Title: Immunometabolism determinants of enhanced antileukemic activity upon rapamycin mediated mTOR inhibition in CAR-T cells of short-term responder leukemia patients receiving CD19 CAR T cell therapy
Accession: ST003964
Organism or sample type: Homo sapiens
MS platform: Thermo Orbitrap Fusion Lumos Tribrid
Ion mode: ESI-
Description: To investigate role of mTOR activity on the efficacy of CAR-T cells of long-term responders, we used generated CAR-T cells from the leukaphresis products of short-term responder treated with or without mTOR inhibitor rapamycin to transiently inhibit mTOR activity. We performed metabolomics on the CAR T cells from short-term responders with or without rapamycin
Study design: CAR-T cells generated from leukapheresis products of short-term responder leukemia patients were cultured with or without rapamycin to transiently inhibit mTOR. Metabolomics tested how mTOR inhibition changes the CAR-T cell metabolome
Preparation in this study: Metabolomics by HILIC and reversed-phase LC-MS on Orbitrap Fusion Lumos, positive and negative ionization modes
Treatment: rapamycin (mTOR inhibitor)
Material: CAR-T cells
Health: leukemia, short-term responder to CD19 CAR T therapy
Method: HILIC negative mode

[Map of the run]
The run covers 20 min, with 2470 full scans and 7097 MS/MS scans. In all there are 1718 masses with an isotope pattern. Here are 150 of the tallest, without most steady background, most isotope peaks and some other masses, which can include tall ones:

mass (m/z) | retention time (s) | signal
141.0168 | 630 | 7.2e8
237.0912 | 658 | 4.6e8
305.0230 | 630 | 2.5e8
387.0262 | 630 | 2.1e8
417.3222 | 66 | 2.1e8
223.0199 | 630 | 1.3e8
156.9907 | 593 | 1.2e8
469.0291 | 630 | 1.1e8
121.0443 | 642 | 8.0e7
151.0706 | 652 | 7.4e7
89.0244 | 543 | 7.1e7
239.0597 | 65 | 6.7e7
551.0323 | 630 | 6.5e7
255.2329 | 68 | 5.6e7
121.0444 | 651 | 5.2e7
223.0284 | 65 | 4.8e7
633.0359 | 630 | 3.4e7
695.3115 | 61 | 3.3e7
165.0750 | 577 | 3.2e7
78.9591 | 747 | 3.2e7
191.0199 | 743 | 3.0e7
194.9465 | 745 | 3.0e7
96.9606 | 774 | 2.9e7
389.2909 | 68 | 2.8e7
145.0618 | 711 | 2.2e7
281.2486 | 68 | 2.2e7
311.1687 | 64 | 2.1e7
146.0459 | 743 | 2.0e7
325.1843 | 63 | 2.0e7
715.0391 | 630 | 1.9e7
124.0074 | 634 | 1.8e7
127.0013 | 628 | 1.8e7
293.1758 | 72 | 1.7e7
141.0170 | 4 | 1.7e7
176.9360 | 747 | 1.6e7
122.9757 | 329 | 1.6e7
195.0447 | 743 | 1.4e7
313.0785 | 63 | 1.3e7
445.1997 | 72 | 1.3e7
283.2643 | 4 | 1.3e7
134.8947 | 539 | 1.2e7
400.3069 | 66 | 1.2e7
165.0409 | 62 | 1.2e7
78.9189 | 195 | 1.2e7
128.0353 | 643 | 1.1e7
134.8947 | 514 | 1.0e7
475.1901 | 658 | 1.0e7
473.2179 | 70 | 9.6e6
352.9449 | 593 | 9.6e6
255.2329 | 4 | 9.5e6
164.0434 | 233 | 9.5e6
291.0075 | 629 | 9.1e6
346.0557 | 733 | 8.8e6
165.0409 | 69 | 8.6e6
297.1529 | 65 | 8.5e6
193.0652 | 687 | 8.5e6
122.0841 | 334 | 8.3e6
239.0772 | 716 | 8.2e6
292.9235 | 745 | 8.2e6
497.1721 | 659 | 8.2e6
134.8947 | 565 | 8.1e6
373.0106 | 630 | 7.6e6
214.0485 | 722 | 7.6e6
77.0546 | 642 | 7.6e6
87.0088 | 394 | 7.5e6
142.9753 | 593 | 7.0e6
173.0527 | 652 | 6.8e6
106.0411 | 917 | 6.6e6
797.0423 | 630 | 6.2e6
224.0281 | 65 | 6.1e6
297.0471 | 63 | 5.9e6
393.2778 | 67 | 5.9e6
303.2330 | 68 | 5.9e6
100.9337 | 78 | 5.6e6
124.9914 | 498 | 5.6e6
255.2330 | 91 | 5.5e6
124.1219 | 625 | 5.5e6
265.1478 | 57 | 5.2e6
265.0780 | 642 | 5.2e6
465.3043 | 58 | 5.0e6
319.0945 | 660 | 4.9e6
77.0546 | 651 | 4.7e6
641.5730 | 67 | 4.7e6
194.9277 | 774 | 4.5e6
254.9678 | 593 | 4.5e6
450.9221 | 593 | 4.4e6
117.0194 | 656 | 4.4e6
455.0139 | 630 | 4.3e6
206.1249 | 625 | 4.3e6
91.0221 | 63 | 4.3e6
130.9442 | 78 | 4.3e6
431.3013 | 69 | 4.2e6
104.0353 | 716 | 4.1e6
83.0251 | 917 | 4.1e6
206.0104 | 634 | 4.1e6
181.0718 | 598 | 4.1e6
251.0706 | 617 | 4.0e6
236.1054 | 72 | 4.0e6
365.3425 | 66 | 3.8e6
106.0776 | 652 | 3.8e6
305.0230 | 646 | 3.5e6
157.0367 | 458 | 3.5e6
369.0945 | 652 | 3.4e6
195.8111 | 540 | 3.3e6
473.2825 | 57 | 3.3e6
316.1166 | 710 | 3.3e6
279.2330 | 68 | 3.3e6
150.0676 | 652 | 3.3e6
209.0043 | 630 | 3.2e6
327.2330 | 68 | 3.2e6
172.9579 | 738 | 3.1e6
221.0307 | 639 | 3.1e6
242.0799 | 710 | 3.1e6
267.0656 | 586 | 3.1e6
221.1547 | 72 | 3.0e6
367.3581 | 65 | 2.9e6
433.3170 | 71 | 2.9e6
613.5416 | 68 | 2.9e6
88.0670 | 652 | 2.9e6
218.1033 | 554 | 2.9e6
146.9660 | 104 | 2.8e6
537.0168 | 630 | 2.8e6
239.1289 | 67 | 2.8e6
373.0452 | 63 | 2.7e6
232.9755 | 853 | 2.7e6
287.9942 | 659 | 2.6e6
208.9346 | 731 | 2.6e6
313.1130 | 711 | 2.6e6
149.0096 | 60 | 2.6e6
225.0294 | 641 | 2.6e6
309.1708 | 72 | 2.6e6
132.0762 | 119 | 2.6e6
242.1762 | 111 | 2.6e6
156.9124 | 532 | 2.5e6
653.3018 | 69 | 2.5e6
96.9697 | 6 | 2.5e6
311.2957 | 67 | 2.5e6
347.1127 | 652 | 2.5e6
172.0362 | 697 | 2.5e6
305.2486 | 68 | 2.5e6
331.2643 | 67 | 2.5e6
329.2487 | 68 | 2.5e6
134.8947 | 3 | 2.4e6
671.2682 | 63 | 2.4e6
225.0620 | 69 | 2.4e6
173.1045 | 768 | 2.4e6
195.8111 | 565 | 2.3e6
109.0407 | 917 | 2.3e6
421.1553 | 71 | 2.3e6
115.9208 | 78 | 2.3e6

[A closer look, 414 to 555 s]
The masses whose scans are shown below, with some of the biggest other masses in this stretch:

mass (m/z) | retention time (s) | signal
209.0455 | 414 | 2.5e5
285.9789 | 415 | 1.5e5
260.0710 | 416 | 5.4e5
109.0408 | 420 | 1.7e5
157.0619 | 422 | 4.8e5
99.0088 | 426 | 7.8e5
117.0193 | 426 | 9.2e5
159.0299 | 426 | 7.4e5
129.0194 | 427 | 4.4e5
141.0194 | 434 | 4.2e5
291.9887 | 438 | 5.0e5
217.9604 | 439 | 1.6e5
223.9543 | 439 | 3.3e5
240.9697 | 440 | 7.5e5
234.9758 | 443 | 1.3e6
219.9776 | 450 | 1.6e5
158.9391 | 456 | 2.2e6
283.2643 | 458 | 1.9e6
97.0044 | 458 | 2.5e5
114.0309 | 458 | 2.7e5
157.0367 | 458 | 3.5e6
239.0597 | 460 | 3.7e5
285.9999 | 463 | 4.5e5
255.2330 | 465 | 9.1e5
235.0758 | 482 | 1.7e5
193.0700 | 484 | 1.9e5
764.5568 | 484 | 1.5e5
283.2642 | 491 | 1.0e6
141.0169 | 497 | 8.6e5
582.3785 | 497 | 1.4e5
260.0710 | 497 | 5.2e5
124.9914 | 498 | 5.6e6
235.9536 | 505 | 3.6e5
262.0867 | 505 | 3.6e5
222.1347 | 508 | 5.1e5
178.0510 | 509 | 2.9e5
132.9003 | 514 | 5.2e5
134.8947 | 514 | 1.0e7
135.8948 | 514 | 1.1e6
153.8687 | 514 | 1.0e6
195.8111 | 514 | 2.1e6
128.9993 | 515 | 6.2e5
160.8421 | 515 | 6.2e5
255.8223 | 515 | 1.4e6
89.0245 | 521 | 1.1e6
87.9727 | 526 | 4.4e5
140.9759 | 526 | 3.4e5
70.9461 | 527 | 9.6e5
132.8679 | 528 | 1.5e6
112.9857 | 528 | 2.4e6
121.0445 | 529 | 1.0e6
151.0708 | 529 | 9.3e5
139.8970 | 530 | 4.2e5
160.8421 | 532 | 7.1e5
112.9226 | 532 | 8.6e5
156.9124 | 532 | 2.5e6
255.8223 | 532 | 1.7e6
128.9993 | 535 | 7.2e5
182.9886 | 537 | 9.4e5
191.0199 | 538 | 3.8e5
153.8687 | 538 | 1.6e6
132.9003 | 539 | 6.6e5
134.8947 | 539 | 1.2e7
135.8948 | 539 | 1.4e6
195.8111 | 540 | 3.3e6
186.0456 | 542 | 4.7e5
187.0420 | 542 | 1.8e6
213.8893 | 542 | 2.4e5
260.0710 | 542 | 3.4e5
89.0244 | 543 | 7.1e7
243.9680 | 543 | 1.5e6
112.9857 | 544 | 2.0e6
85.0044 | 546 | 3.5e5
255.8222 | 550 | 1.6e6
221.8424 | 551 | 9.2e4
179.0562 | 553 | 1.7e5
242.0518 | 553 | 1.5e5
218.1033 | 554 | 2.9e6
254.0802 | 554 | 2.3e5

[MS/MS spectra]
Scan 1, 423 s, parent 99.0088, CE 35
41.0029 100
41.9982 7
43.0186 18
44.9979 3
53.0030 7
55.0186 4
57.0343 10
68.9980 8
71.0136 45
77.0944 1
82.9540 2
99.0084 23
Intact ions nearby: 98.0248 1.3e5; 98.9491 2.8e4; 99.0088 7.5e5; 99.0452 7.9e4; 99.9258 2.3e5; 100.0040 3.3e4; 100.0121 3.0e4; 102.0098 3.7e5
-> The ion is C4H3O3-. Confidence 1.00.
Fragment ions:
41.0029: C2HO- loss of C2H2O2
43.0186: C2H3O- loss of C2O2
53.0030: C3HO- loss of CH2O2
68.9980: C3HO2- loss of CH2O
71.0136: C3H3O2- loss of CO
99.0084: precursor

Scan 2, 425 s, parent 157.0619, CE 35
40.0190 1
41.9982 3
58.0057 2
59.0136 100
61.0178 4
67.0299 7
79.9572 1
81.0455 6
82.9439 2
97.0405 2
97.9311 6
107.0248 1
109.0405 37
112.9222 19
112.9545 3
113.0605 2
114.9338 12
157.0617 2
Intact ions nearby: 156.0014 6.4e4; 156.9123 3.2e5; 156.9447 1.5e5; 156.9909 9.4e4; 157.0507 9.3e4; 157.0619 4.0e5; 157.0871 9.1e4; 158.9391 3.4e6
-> Ion C6H9N2O3-, likely [M-H]- of C6H10N2O3; structure open. Confidence 0.99. Likely class: Azoles.
Fragment ions:
59.0136: C2H3O2- loss of C4H6N2O
67.0299: C3H3N2- loss of C3H6O3
81.0455: C4H5N2- loss of C2H4O3
109.0405: C5H5N2O- loss of CH4O2
157.0617: precursor
Ranked candidates for C6H10N2O3 [M-H]-:
1-(1H-imidazol-4-yl)propane-1,2,3-triol, OCC(O)C(O)c1c[nH]cn1 (48%)
1-(1H-pyrazol-4-yl)propane-1,2,3-triol, OCC(O)C(O)c1cn[nH]c1 (4%)
none of these (48%)

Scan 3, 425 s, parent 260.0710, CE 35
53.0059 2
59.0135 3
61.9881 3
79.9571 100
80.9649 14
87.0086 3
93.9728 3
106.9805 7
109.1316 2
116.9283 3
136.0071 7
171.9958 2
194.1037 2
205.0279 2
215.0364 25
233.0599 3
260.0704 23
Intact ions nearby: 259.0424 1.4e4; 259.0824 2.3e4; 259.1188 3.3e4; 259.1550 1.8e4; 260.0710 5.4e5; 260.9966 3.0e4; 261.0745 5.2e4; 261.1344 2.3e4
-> Ion C9H14N3O4S-, likely [M-H]- of C9H15N3O4S; structure open. Confidence 0.98.
Fragment ions:
80.9649: HO3S-
106.9805: C2H3O3S-
136.0071: C3H6NO3S-
215.0364: C7H9N3O3S-•
260.0704: precursor

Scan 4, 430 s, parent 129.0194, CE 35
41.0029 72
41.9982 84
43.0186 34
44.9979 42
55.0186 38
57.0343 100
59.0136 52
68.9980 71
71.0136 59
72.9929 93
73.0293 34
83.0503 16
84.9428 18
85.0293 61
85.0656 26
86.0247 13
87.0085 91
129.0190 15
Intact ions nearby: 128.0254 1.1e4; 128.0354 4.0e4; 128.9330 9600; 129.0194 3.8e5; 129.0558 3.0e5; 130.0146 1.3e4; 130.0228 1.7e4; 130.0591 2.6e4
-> The ion is C5H5O4-. Confidence 1.00.
Fragment ions:
41.0029: C2HO- loss of C3H4O3
43.0186: C2H3O- loss of C3H2O3
44.9979: CHO2- loss of C4H4O2
55.0186: C3H3O- loss of C2H2O3
57.0343: C3H5O- loss of C2O3
59.0136: C2H3O2- loss of C3H2O2
68.9980: C3HO2- loss of C2H4O2
71.0136: C3H3O2- loss of C2H2O2
72.9929: C2HO3- loss of C3H4O
73.0293: C3H5O2- loss of C2O2
85.0293: C4H5O2- loss of CO2
87.0085: C3H3O3- loss of C2H2O
129.0190: precursor

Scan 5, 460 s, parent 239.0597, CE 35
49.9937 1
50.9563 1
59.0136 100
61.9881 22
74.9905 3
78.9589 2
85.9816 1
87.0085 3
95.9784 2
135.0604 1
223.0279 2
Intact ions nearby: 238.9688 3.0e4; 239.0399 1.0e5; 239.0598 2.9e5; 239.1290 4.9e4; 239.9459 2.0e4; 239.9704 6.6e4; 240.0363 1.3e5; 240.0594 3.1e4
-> Best ion formula, uncertain: C8H15O6S-. This ion alone may not settle the call. Confidence 0.72.
Fragment ions:
59.0136: C2H3O2-

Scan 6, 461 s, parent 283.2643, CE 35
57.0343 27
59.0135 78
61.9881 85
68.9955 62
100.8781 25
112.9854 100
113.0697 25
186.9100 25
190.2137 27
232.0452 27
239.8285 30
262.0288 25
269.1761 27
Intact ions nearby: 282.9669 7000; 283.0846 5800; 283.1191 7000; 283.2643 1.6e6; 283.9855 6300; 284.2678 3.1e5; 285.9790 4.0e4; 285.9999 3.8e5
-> Best ion formula, uncertain: C18H35O2-. Some main peaks are unassigned, so the spectrum may be mixed.

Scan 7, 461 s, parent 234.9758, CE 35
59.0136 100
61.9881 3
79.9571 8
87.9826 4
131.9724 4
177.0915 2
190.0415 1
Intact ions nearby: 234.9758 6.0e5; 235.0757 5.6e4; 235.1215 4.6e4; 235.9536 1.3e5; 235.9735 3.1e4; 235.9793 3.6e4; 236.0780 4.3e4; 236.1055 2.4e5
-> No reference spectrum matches. Tentative formulas, best first: C6H4ClN2O6- 0.19. Small ions: 59.0136 C2H3O2-.

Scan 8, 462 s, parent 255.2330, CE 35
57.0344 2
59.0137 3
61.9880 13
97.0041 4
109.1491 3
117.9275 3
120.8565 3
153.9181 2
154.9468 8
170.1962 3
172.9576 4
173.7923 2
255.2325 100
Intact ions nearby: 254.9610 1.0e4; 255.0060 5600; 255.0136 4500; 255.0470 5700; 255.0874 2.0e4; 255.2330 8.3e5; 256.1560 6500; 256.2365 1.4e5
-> Best ion formula, uncertain: C16H31O2-.

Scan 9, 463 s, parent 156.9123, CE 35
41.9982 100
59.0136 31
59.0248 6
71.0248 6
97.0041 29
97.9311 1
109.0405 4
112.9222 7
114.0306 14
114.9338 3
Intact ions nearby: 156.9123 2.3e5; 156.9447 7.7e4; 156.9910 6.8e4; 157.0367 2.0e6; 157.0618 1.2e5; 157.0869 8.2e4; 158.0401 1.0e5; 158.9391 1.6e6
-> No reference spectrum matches. No formula scored well. The spectrum may be mixed.

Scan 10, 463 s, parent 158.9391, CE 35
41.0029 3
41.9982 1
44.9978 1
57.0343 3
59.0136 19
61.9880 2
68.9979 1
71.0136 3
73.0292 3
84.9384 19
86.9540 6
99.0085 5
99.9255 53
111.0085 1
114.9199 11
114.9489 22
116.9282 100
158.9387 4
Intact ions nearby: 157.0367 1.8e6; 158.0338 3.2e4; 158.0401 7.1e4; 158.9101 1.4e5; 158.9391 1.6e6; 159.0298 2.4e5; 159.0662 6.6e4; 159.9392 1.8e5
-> Reads as inorganic or metal-containing ion. Confidence 0.80.

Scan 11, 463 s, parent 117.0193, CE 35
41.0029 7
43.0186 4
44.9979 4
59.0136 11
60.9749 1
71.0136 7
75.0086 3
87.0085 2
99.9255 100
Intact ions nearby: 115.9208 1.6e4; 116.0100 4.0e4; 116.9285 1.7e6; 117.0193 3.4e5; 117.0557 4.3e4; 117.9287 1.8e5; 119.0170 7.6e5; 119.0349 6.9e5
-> The ion is C4H5O4-. Some main peaks are unassigned, so the spectrum may be mixed. The spectrum may be mixed.

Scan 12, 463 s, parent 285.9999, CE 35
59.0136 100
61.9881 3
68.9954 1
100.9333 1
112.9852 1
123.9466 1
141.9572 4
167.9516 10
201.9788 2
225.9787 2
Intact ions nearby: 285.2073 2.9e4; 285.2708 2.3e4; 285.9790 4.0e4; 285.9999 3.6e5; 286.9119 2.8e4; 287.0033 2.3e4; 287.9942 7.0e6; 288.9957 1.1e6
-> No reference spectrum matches. Tentative formulas, best first: C5H10N3O7P2- 0.33; C6H10ClN3O6P- 0.16. Small ions: 59.0136 C2H3O2-.

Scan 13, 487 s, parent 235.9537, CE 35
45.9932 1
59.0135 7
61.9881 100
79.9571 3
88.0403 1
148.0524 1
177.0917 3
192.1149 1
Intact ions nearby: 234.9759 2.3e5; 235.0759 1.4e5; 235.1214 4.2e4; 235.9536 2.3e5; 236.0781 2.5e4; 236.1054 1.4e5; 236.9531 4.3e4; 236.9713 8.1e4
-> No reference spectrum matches. Tentative formulas, best first: C5H3ClN3O4S- 0.25.

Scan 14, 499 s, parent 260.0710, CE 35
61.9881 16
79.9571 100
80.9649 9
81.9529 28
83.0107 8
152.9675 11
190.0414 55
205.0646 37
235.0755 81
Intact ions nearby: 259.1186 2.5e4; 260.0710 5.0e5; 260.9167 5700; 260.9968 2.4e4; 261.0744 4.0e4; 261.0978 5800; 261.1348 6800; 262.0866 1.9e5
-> The ion is C9H14N3O4S-. A better scan would help confirm this. Confidence 0.98.
Fragment ions:
80.9649: HO3S-
205.0646: C7H13N2O3S- loss of C2HNO

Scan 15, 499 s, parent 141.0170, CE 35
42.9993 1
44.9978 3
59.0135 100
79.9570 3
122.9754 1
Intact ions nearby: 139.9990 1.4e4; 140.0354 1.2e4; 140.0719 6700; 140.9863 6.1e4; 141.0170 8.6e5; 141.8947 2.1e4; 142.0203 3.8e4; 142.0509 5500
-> Probably not a sample metabolite as such: salt cluster ion, C4H6O4Na-. Confidence 0.97.

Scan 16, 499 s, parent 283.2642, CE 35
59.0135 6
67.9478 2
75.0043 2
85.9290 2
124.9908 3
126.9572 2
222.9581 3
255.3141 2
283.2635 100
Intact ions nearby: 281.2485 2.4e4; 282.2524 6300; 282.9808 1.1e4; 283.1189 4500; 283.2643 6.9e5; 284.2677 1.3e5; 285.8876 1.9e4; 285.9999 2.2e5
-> Ion C18H35O2-, likely [M-H]- of C18H36O2; structure open.

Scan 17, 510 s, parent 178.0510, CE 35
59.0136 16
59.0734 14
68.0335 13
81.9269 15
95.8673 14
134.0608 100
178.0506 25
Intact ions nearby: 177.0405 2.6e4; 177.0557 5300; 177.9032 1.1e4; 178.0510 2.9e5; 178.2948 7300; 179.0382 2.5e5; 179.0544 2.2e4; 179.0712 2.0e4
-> Ion C9H8NO3-, likely [M-H]- of C9H9NO3; structure open. Confidence 0.97.
Fragment ions:
59.0136: C2H3O2-
134.0608: C8H8NO- loss of CO2
178.0506: precursor
Ranked candidates for C9H9NO3 [M-H]-:
4-Acetamidobenzoic acid, CC(=O)Nc1ccc(C(=O)O)cc1 (34%)
Hippuric acid, O=C(O)CNC(=O)c1ccccc1 (5%)
none of these (61%)

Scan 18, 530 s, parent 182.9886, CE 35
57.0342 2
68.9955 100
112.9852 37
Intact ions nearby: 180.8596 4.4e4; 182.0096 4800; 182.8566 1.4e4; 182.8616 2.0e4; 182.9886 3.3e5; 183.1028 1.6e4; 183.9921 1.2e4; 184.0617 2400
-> The ion is C3HF6O2-. Confidence 0.99.
Fragment ions:
68.9955: CF3-
112.9852: C2F3O2- loss of CHF3

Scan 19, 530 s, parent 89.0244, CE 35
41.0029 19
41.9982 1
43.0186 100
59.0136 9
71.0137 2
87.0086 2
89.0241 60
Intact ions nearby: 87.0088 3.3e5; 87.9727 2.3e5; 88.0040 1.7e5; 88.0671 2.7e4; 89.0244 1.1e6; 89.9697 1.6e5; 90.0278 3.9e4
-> The ion is C3H5O3-. Confidence 1.00.
Fragment ions:
41.0029: C2HO- loss of CH4O2
43.0186: C2H3O- loss of CH2O2
59.0136: C2H3O2- loss of CH2O
89.0241: precursor

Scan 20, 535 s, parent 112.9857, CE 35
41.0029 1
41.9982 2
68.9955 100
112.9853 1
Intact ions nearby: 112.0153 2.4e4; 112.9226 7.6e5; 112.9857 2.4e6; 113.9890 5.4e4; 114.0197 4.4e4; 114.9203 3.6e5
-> The ion is C2F3O2-. May be an in-source fragment. Confidence 1.00.
Fragment ions:
68.9955: CF3- loss of CO2
112.9853: precursor

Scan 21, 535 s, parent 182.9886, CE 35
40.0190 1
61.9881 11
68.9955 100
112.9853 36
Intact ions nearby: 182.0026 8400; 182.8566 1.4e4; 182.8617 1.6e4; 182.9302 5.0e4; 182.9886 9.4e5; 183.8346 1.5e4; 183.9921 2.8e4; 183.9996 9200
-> The ion is C3HF6O2-. Confidence 0.99.
Fragment ions:
68.9955: CF3-
112.9853: C2F3O2- loss of CHF3

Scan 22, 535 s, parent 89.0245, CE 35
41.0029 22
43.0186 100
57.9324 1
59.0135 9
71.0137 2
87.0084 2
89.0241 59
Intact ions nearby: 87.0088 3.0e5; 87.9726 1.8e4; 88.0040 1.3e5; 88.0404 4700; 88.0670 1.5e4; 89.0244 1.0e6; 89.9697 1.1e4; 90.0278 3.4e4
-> The ion is C3H5O3-. Confidence 1.00.
Fragment ions:
41.0029: C2HO- loss of CH4O2
43.0186: C2H3O- loss of CH2O2
59.0135: C2H3O2- loss of CH2O
89.0241: precursor

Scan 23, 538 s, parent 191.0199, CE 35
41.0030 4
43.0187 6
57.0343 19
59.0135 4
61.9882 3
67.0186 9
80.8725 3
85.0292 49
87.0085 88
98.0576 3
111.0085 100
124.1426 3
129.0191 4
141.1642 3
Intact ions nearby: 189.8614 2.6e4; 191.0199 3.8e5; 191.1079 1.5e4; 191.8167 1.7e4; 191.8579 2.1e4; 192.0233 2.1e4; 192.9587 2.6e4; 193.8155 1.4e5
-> Citric acid, C6H8O7, [M-H]-, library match (level 2). SMILES O=C(O)CC(O)(CC(=O)O)C(=O)O Isomers are not excluded.
Fragment ions:
41.0030: C2HO-
43.0187: C2H3O-
57.0343: C3H5O-
59.0135: C2H3O2- acetate or sugar cross-ring ion
67.0186: C4H3O-
85.0292: C4H5O2-
87.0085: C3H3O3-
111.0085: C5H3O3- loss of CH4O4
129.0191: C5H5O4- loss of CH2O3

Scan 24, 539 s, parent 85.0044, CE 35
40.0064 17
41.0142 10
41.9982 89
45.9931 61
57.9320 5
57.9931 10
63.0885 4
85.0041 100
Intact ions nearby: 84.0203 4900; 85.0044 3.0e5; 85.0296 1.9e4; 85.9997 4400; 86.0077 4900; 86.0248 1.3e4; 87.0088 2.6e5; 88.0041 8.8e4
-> The ion is C2HN2O2-. Confidence 0.92.
Fragment ions:
41.9982: CNO- loss of HNCO
57.9931: CNO2- loss of HCN
85.0041: precursor

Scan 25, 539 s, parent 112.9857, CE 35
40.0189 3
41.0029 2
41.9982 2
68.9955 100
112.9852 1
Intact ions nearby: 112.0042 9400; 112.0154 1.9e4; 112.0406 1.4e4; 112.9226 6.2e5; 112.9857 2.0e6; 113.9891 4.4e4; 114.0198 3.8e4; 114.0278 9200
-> The ion is C2F3O2-. Confidence 1.00. Likely class: Carboxylic acids and derivatives. May be an in-source fragment.
Fragment ions:
68.9955: CF3- loss of CO2
112.9852: precursor

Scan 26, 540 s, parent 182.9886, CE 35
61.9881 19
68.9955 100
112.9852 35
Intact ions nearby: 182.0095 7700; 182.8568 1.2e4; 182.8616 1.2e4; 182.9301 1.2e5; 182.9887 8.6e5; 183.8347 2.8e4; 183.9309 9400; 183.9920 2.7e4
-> The ion is C3HF6O2-. Confidence 0.99. Likely class: Organooxygen compounds.
Fragment ions:
68.9955: CF3-
112.9852: C2F3O2- loss of CHF3

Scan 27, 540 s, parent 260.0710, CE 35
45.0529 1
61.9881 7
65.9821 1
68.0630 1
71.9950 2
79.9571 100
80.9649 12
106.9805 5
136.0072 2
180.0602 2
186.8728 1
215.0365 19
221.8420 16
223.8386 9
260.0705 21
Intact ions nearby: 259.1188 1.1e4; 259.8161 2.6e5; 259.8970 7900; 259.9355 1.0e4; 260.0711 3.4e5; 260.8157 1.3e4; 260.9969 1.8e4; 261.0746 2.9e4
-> Ion C9H14N3O4S-, likely [M-H]- of C9H15N3O4S; structure open. Confidence 0.95.
Fragment ions:
80.9649: HO3S-
106.9805: C2H3O3S-
215.0365: C7H9N3O3S-•
260.0705: precursor

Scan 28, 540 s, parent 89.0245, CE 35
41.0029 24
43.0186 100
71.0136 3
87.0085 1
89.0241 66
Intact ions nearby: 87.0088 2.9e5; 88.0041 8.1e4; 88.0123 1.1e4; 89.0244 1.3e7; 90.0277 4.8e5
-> The ion is C3H5O3-. Confidence 1.00.
Fragment ions:
41.0029: C2HO- loss of CH4O2
43.0186: C2H3O- loss of CH2O2
89.0241: precursor

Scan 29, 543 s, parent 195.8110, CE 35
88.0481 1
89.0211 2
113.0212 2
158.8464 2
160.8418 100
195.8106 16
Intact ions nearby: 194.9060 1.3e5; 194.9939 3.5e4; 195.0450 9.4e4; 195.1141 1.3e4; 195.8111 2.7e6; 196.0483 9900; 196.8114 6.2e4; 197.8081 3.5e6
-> Reads as inorganic or metal-containing ion. Confidence 0.80.

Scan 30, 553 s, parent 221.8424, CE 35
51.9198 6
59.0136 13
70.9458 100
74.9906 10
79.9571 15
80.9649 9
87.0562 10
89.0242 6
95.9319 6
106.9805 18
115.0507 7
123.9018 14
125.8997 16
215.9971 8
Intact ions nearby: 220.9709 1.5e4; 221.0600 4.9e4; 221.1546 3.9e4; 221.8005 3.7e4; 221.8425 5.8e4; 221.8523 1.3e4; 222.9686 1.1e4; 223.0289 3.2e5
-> Reads as inorganic or metal-containing ion. Confidence 0.65. The spectrum may be mixed.

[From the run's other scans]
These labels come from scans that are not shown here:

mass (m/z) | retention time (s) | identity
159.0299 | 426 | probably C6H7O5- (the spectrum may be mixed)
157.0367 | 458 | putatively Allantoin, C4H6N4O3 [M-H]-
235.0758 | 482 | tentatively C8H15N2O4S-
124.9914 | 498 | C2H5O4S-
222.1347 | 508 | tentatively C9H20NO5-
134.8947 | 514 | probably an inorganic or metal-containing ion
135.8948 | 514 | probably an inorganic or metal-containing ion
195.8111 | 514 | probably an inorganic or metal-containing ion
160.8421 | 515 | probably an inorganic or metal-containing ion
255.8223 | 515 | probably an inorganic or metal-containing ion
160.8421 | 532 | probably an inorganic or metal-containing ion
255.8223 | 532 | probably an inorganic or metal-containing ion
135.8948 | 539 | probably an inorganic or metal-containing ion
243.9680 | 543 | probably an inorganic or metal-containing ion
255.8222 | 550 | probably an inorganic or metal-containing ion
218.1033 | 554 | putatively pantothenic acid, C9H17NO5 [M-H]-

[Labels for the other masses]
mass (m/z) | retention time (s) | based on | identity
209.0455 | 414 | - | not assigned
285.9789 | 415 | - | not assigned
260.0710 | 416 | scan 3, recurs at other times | probably C9H15N3O4S [M-H]- (perhaps background, or a peak's tail)
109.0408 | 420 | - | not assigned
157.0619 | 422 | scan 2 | probably C6H10N2O3 [M-H]-
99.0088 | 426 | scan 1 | C4H3O3-
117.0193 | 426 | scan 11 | probably C4H5O4- (the spectrum may be mixed)
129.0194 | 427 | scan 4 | C5H5O4-
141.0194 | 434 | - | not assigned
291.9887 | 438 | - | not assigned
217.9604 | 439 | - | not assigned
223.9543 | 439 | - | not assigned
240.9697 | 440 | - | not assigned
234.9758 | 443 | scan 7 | not assigned
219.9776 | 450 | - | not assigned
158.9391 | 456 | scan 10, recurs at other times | probably an inorganic or metal-containing ion (perhaps background, or a peak's tail)
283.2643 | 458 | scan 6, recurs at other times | tentatively C18H35O2- (the spectrum may be mixed) (perhaps background, or a peak's tail)
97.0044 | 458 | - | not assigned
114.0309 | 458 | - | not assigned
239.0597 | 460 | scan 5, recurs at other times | tentatively C8H15O6S- (perhaps background, or a peak's tail)
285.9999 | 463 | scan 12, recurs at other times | not assigned (perhaps background, or a peak's tail)
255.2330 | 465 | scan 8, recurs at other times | tentatively C16H31O2- (perhaps background, or a peak's tail)
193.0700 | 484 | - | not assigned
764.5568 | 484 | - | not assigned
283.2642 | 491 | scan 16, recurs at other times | probably C18H36O2 [M-H]- (perhaps background, or a peak's tail)
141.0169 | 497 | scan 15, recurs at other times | probably a salt cluster ion (perhaps background, or a peak's tail)
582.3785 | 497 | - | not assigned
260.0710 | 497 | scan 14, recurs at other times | probably C9H14N3O4S- (perhaps background, or a peak's tail)
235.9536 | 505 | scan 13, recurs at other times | not assigned (perhaps background, or a peak's tail)
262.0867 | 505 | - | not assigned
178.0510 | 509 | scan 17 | probably C9H9NO3 [M-H]-
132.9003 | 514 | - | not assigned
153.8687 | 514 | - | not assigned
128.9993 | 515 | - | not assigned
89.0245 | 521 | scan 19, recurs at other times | C3H5O3- (perhaps background, or a peak's tail)
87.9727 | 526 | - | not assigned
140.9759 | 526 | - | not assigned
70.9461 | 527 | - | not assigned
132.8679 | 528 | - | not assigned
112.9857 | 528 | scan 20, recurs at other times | C2F3O2- (perhaps background, or a peak's tail)
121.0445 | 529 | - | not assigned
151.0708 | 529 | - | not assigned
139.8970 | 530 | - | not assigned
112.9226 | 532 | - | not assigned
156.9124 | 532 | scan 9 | not assigned
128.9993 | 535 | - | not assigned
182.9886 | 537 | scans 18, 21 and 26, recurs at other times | C3HF6O2- (perhaps background, or a peak's tail)
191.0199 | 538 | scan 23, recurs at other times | putatively Citric acid, C6H8O7 [M-H]- (perhaps background, or a peak's tail)
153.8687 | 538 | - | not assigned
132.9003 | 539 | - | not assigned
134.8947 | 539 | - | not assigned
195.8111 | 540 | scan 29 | probably an inorganic or metal-containing ion
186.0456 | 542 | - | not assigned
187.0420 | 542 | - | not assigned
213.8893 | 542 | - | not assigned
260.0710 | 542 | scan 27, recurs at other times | probably C9H15N3O4S [M-H]- (perhaps background, or a peak's tail)
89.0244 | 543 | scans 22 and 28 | C3H5O3-
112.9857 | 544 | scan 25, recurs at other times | C2F3O2- (perhaps background, or a peak's tail)
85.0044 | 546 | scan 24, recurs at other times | C2HN2O2- (perhaps background, or a peak's tail)
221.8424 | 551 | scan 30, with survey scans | probably an isotope peak of 219.8454
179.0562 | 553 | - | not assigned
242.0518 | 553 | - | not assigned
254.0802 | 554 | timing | probably [M+Cl]- of the molecule that gives 218.1033 (putatively pantothenic acid)

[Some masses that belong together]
- At 554 s, 2 masses probably come from one molecule, putatively pantothenic acid (C9H17NO5): 218.1033 [M-H]- and 254.0802 [M+Cl]-.